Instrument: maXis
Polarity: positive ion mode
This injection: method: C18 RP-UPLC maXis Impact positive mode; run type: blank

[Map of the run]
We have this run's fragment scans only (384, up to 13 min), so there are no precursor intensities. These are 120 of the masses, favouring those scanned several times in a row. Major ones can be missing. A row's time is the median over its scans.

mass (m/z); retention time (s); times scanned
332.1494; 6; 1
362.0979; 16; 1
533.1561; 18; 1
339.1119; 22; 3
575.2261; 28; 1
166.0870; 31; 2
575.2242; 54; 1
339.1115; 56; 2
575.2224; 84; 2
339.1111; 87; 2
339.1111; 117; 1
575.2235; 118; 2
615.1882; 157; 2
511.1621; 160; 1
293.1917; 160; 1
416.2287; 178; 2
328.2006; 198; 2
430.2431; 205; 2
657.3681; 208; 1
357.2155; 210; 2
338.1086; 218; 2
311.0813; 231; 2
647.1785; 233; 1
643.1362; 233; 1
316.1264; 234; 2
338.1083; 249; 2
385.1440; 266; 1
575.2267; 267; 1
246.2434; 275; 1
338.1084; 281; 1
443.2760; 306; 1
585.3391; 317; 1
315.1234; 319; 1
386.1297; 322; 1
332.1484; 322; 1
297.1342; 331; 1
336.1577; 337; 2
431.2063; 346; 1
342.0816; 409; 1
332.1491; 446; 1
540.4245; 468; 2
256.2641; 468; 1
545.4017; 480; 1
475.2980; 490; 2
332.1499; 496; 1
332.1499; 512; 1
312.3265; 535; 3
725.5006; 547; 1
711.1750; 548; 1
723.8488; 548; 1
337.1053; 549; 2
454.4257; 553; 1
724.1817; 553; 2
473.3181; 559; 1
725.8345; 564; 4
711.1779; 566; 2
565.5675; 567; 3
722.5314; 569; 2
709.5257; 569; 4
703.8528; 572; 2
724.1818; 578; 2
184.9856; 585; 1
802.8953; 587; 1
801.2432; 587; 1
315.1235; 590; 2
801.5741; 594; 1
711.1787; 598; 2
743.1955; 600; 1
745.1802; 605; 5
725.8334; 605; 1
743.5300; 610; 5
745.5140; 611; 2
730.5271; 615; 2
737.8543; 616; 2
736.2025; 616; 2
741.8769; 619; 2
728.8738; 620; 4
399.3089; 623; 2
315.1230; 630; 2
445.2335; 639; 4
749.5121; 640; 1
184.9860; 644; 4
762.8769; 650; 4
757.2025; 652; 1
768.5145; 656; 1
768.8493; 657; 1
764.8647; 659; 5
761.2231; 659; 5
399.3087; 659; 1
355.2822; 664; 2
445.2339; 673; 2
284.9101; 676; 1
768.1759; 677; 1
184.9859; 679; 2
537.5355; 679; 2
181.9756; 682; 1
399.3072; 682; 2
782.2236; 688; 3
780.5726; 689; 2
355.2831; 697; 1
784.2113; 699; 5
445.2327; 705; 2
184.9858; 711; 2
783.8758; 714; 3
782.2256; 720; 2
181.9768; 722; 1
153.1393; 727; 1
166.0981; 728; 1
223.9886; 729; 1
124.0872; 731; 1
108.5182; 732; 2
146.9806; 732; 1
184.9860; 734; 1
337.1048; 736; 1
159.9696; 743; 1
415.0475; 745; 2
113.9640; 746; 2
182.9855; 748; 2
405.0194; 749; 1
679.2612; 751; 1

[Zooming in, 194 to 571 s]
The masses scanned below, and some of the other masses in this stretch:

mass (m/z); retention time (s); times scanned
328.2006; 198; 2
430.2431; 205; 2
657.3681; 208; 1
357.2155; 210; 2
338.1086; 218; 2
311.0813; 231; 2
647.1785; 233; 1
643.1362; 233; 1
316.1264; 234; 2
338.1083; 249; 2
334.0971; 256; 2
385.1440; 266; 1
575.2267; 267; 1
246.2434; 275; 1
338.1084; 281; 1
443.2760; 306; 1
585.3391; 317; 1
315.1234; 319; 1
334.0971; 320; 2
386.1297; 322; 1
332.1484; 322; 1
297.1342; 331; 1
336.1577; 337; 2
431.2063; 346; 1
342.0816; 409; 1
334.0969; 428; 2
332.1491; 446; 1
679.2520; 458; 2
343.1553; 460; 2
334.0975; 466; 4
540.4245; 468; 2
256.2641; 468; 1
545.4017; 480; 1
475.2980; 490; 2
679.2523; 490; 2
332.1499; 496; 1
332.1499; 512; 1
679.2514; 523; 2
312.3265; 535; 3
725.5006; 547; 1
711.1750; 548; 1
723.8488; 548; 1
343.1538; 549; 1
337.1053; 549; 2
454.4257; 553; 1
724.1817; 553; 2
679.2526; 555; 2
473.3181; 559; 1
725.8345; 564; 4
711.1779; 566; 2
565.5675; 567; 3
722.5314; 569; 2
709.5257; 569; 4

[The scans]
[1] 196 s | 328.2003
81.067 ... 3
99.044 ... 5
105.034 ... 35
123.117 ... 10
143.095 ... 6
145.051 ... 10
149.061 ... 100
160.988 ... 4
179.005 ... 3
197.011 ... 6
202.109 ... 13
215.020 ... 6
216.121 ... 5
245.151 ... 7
Ranked ion formulas (unconfirmed): C19H26N3O2+ 0.14.

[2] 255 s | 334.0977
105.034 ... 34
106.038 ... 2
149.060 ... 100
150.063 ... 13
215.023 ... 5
Not annotated.

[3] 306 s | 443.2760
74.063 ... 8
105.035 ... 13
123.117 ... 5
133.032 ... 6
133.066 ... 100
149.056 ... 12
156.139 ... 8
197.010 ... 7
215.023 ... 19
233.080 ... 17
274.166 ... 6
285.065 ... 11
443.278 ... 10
Ranked ion formulas (unconfirmed): C22H39N2O7+ 0.17.

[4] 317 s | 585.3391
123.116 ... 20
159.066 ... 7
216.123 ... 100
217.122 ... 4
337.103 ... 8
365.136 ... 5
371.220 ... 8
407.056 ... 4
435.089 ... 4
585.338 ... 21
Tentative composition C29H49N2O10+.
Fragment ions: 123.116 C9H15+; 159.066 C7H11O4+; 216.123 C10H18NO4+; 217.122 C14H17O2+; 371.220 C18H31N2O6+; 585.338 C29H49N2O10+ precursor

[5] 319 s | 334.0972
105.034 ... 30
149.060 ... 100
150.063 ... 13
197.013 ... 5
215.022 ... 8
No annotation.

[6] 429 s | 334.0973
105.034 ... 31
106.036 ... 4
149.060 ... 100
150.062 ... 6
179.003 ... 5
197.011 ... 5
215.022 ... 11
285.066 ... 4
Unassigned.

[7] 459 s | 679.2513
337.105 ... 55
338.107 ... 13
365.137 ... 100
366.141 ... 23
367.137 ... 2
Ranked ion formulas (unconfirmed): C40H39O10+ 0.12.

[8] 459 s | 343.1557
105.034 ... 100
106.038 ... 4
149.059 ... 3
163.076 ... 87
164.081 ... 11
Tentatively Di(propylene glycol) dibenzoate, CC(COCC(C)OC(=O)c1ccccc1)OC(=O)c1ccccc1 (C20H22O5, [M+H]+). Likely class: Benzene and substituted derivatives.
Candidates for C20H22O5 [M+H]+, with the chance of each: Di(propylene glycol) dibenzoate, CC(COCC(C)OC(=O)c1ccccc1)OC(=O)c1ccccc1, p=0.61; 2-(2-benzoyloxypropoxy)propyl benzoate, CC(COC(=O)c1ccccc1)OCC(C)OC(=O)c1ccccc1, p=0.11; 3-(3-benzoyloxypropoxy)propyl benzoate, O=C(OCCCOCCCOC(=O)c1ccccc1)c1ccccc1, p=0.10; 2-(1-benzoyloxypropan-2-yloxy)propyl benzoate, CC(COC(=O)c1ccccc1)OC(C)COC(=O)c1ccccc1, p=0.09; not listed, p=0.09
Fragment ions: 105.034 C7H5O+; 163.076 C10H11O2+ (C10H12O3 lost)

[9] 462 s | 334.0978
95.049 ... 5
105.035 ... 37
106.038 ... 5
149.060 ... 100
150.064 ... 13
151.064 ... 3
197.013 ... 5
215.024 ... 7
Unassigned.

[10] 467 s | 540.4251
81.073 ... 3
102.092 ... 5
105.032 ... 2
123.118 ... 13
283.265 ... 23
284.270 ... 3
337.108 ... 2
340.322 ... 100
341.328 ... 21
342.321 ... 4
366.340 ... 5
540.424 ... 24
Likely formula C31H57NO6 ([M+H]+, ion C31H58NO6+). Likely class: Fatty Acyls.
Candidates for C31H57NO6 [M+H]+, with the chance of each: CCCCCCCCCCCCCCCC(=O)OCCN1C(C)(C)CC(OC(=O)CCC(=O)O)CC1(C)C (in silico), p=0.23; not listed, p=0.77
Fragment ions: 102.092 C5H12NO+; 123.118 C9H15+; 283.265 C18H35O2+; 340.322 C21H42NO2+; 366.340 C23H44NO2+ (C8H14O4 lost); 540.424 C31H58NO6+ precursor

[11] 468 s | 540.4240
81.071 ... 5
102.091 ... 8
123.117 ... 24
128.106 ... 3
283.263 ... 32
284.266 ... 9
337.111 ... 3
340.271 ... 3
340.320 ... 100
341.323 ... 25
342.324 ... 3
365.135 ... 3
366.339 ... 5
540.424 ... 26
Likely formula C31H57NO6 ([M+H]+, ion C31H58NO6+). Likely class: Fatty Acyls.
Candidates for C31H57NO6 [M+H]+, with the chance of each: CCCCCCCCCCCCCCCC(=O)OCCN1C(C)(C)CC(OC(=O)CCC(=O)O)CC1(C)C (in silico), p=0.23; not listed, p=0.77
Fragment ions: 81.071 C6H9+; 102.091 C5H12NO+; 123.117 C9H15+; 283.263 C18H35O2+; 340.320 C21H42NO2+; 366.339 C23H44NO2+ (C8H14O4 lost); 540.424 C31H58NO6+ precursor

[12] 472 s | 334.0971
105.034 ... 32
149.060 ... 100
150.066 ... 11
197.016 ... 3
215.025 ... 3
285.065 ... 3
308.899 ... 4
Unassigned.

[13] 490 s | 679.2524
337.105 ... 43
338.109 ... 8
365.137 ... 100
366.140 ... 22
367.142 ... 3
Ranked ion formulas (unconfirmed): C40H39O10+ 0.19.

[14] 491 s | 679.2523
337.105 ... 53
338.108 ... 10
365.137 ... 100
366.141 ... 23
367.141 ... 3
Ranked ion formulas (unconfirmed): C40H39O10+ 0.20.

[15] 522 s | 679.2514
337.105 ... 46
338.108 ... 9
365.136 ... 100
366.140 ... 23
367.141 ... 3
Ranked ion formulas (unconfirmed): C40H39O10+ 0.13.

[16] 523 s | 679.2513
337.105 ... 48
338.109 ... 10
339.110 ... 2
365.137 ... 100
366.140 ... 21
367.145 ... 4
Ranked ion formulas (unconfirmed): C40H39O10+ 0.12.

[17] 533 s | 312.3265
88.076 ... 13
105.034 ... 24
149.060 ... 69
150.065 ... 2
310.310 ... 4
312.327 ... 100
Ion formula C20H42NO+; adduct and structure open. This scan alone may not settle the call.

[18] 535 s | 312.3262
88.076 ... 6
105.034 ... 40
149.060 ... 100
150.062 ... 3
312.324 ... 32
Ion formula C20H42NO+; adduct and structure open. This scan alone may not settle the call. Some main peaks are unassigned, so the spectrum may be mixed.

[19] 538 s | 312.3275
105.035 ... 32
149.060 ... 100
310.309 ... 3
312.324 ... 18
Ion formula C20H42NO+; adduct and structure open. This scan alone may not settle the call. Some main peaks are unassigned, so the spectrum may be mixed.

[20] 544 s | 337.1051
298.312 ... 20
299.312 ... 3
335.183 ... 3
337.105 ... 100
Tentative composition C18H18NaO5+. This scan alone may not settle the call.

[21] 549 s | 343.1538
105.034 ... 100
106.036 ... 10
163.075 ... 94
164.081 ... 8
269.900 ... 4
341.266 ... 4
Tentatively Di(propylene glycol) dibenzoate, CC(COCC(C)OC(=O)c1ccccc1)OC(=O)c1ccccc1 (C20H22O5, [M+H]+).
Candidates for C20H22O5 [M+H]+, with the chance of each: Di(propylene glycol) dibenzoate, CC(COCC(C)OC(=O)c1ccccc1)OC(=O)c1ccccc1, p=0.61; 2-(2-benzoyloxypropoxy)propyl benzoate, CC(COC(=O)c1ccccc1)OCC(C)OC(=O)c1ccccc1, p=0.11; 3-(3-benzoyloxypropoxy)propyl benzoate, O=C(OCCCOCCCOC(=O)c1ccccc1)c1ccccc1, p=0.10; 2-(1-benzoyloxypropan-2-yloxy)propyl benzoate, CC(COC(=O)c1ccccc1)OC(C)COC(=O)c1ccccc1, p=0.09; not listed, p=0.09
Fragment ions: 105.034 C7H5O+; 163.075 C10H11O2+ (C10H12O3 lost)

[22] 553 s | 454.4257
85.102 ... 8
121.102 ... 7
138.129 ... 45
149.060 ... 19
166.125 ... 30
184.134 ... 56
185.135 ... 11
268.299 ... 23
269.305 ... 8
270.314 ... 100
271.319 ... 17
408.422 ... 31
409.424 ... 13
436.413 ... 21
[M+H]+ of C28H55NO3; a weak lead is 10-(octadecylamino)-10-oxodecanoic acid, CCCCCCCCCCCCCCCCCCNC(=O)CCCCCCCCC(=O)O or something close to it. Likely class: Fatty Acyls.
Fragment ions: 85.102 C6H13+; 121.102 C9H13+; 138.129 C9H16N+; 166.125 C10H16NO+; 184.134 C10H18NO2+; 268.299 C18H38N+ (C10H18O3 lost); 270.314 C18H40N+ (C10H16O3 lost); 408.422 C27H54NO+ (CH2O2 lost); 436.413 C28H54NO2+ (H2O lost)

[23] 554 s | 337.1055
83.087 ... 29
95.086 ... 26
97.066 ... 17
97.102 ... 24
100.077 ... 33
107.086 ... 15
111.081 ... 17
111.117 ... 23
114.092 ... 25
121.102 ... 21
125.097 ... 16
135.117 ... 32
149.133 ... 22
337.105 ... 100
Ranked ion formulas (unconfirmed): C12H21N2O7S+ 0.18. By mass alone: 121.102 C9H13+, 111.117 C8H15+, 97.102 C7H13+, 83.087 C6H11+.

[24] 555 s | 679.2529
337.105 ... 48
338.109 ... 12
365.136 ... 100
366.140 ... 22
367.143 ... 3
Ranked ion formulas (unconfirmed): C40H39O10+ 0.14.

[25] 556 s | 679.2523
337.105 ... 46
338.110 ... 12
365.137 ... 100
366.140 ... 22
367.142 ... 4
Ranked ion formulas (unconfirmed): C40H39O10+ 0.14.

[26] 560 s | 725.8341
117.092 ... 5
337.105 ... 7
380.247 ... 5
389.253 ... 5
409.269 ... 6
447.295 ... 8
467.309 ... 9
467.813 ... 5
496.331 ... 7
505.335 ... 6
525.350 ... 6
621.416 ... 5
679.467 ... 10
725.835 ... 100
Unassigned.

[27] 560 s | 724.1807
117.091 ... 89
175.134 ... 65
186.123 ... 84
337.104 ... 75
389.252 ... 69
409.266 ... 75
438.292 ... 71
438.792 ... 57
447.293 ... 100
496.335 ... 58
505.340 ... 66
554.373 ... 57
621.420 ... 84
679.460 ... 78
No annotation.

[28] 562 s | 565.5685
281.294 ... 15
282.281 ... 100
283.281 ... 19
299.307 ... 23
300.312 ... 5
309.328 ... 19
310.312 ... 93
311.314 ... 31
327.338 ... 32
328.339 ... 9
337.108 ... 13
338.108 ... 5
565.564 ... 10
Likely N-[2-(hexadecanoylamino)ethyl]octadecanamide, CCCCCCCCCCCCCCCCCC(=O)NCCNC(=O)CCCCCCCCCCCCCCC or a close isomer (C36H72N2O2, [M+H]+). Likely class: Fatty Acyls.
Fragment ions: 281.294 C18H37N2+; 282.281 C18H36NO+; 299.307 C18H39N2O+; 309.328 C20H41N2+; 310.312 C20H40NO+; 327.338 C20H43N2O+; 565.564 C36H73N2O2+ precursor

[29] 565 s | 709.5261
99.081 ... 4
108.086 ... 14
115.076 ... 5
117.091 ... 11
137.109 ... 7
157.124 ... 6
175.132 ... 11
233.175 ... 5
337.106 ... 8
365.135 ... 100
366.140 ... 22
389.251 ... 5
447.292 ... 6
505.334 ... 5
By mass alone: 157.124 C9H17O2+, 137.109 C8H13N2+.

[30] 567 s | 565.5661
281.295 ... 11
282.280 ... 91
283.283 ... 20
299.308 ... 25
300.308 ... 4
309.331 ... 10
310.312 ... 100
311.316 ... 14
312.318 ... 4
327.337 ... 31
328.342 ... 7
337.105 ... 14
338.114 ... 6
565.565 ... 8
Likely N-[2-(hexadecanoylamino)ethyl]octadecanamide, CCCCCCCCCCCCCCCCCC(=O)NCCNC(=O)CCCCCCCCCCCCCCC or a close isomer (C36H72N2O2, [M+H]+).
Fragment ions: 281.295 C18H37N2+; 282.280 C18H36NO+; 299.308 C18H39N2O+; 310.312 C20H40NO+; 327.337 C20H43N2O+; 565.565 C36H73N2O2+ precursor

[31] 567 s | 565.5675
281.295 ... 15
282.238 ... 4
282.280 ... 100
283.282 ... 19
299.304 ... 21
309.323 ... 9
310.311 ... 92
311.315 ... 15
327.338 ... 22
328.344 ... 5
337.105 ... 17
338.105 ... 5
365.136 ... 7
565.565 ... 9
Likely N-[2-(hexadecanoylamino)ethyl]octadecanamide, CCCCCCCCCCCCCCCCCC(=O)NCCNC(=O)CCCCCCCCCCCCCCC or a close isomer (C36H72N2O2, [M+H]+). Likely class: Fatty Acyls.
Fragment ions: 281.295 C18H37N2+; 282.280 C18H36NO+; 299.304 C18H39N2O+; 309.323 C20H41N2+; 310.311 C20H40NO+; 327.338 C20H43N2O+; 565.565 C36H73N2O2+ precursor

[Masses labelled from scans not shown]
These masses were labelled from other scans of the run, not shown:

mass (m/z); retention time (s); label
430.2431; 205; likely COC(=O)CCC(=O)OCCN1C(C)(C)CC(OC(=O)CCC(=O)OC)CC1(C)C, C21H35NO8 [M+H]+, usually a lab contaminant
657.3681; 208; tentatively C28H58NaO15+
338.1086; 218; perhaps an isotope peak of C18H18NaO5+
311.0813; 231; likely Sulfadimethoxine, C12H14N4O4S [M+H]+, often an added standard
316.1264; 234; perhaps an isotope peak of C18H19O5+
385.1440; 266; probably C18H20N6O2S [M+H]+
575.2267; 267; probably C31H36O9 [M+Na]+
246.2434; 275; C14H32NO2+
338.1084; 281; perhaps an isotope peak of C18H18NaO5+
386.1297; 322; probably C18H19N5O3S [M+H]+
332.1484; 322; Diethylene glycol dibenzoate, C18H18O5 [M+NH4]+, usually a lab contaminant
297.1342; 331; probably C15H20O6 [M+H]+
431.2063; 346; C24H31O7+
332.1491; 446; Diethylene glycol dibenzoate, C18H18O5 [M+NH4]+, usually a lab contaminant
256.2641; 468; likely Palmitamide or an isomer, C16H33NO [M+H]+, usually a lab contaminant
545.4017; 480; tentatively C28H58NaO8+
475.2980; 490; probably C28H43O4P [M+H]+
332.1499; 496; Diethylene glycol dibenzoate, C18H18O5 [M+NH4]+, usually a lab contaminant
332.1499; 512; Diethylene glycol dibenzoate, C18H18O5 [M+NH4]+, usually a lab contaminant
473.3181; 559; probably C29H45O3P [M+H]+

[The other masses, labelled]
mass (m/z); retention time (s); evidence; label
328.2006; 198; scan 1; unassigned
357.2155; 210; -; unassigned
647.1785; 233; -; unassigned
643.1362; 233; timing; probably [2M+Na]+ of the molecule that gives 311.0813 (likely Sulfadimethoxine), often an added standard
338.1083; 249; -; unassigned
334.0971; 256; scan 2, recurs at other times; unassigned (perhaps background, or a peak's tail)
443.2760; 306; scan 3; unassigned
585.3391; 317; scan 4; tentatively C29H49N2O10+
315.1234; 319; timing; probably [M+H]+ of the molecule that gives 332.1484 (Diethylene glycol dibenzoate), usually a lab contaminant
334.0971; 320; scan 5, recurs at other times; unassigned (perhaps background, or a peak's tail)
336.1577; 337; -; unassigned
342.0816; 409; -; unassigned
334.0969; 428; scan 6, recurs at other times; unassigned (perhaps background, or a peak's tail)
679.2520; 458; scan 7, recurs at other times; unassigned (perhaps background, or a peak's tail)
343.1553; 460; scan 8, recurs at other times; tentatively Di(propylene glycol) dibenzoate, C20H22O5 [M+H]+, usually a lab contaminant (perhaps background, or a peak's tail)
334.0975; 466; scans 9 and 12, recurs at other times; unassigned (perhaps background, or a peak's tail)
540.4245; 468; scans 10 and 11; probably C31H57NO6 [M+H]+
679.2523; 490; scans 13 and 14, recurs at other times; unassigned (perhaps background, or a peak's tail)
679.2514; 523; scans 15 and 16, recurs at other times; unassigned (perhaps background, or a peak's tail)
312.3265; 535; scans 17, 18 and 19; probably C20H42NO+
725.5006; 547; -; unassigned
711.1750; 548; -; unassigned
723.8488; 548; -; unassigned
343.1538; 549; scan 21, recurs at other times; tentatively Di(propylene glycol) dibenzoate, C20H22O5 [M+H]+, usually a lab contaminant (perhaps background, or a peak's tail)
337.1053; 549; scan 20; tentatively C18H18NaO5+
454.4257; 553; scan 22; tentatively 10-(octadecylamino)-10-oxodecanoic acid or an isomer, C28H55NO3 [M+H]+, usually a lab contaminant
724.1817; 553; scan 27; unassigned
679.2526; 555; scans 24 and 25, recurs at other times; unassigned (perhaps background, or a peak's tail)
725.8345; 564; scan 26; unassigned
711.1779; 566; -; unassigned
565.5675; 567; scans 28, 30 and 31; likely N-[2-(hexadecanoylamino)ethyl]octadecanamide or an isomer, C36H72N2O2 [M+H]+, usually a lab contaminant
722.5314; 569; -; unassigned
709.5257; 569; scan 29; unassigned

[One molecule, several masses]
- At 231 s, 2 masses probably come from one molecule, likely Sulfadimethoxine (C12H14N4O4S), often an added standard: 311.0813 [M+H]+ and 643.1362 [2M+Na]+.
- At 322 s, 2 masses probably come from one molecule, Diethylene glycol dibenzoate (C18H18O5), usually a lab contaminant: 332.1484 [M+NH4]+ and 315.1234 [M+H]+.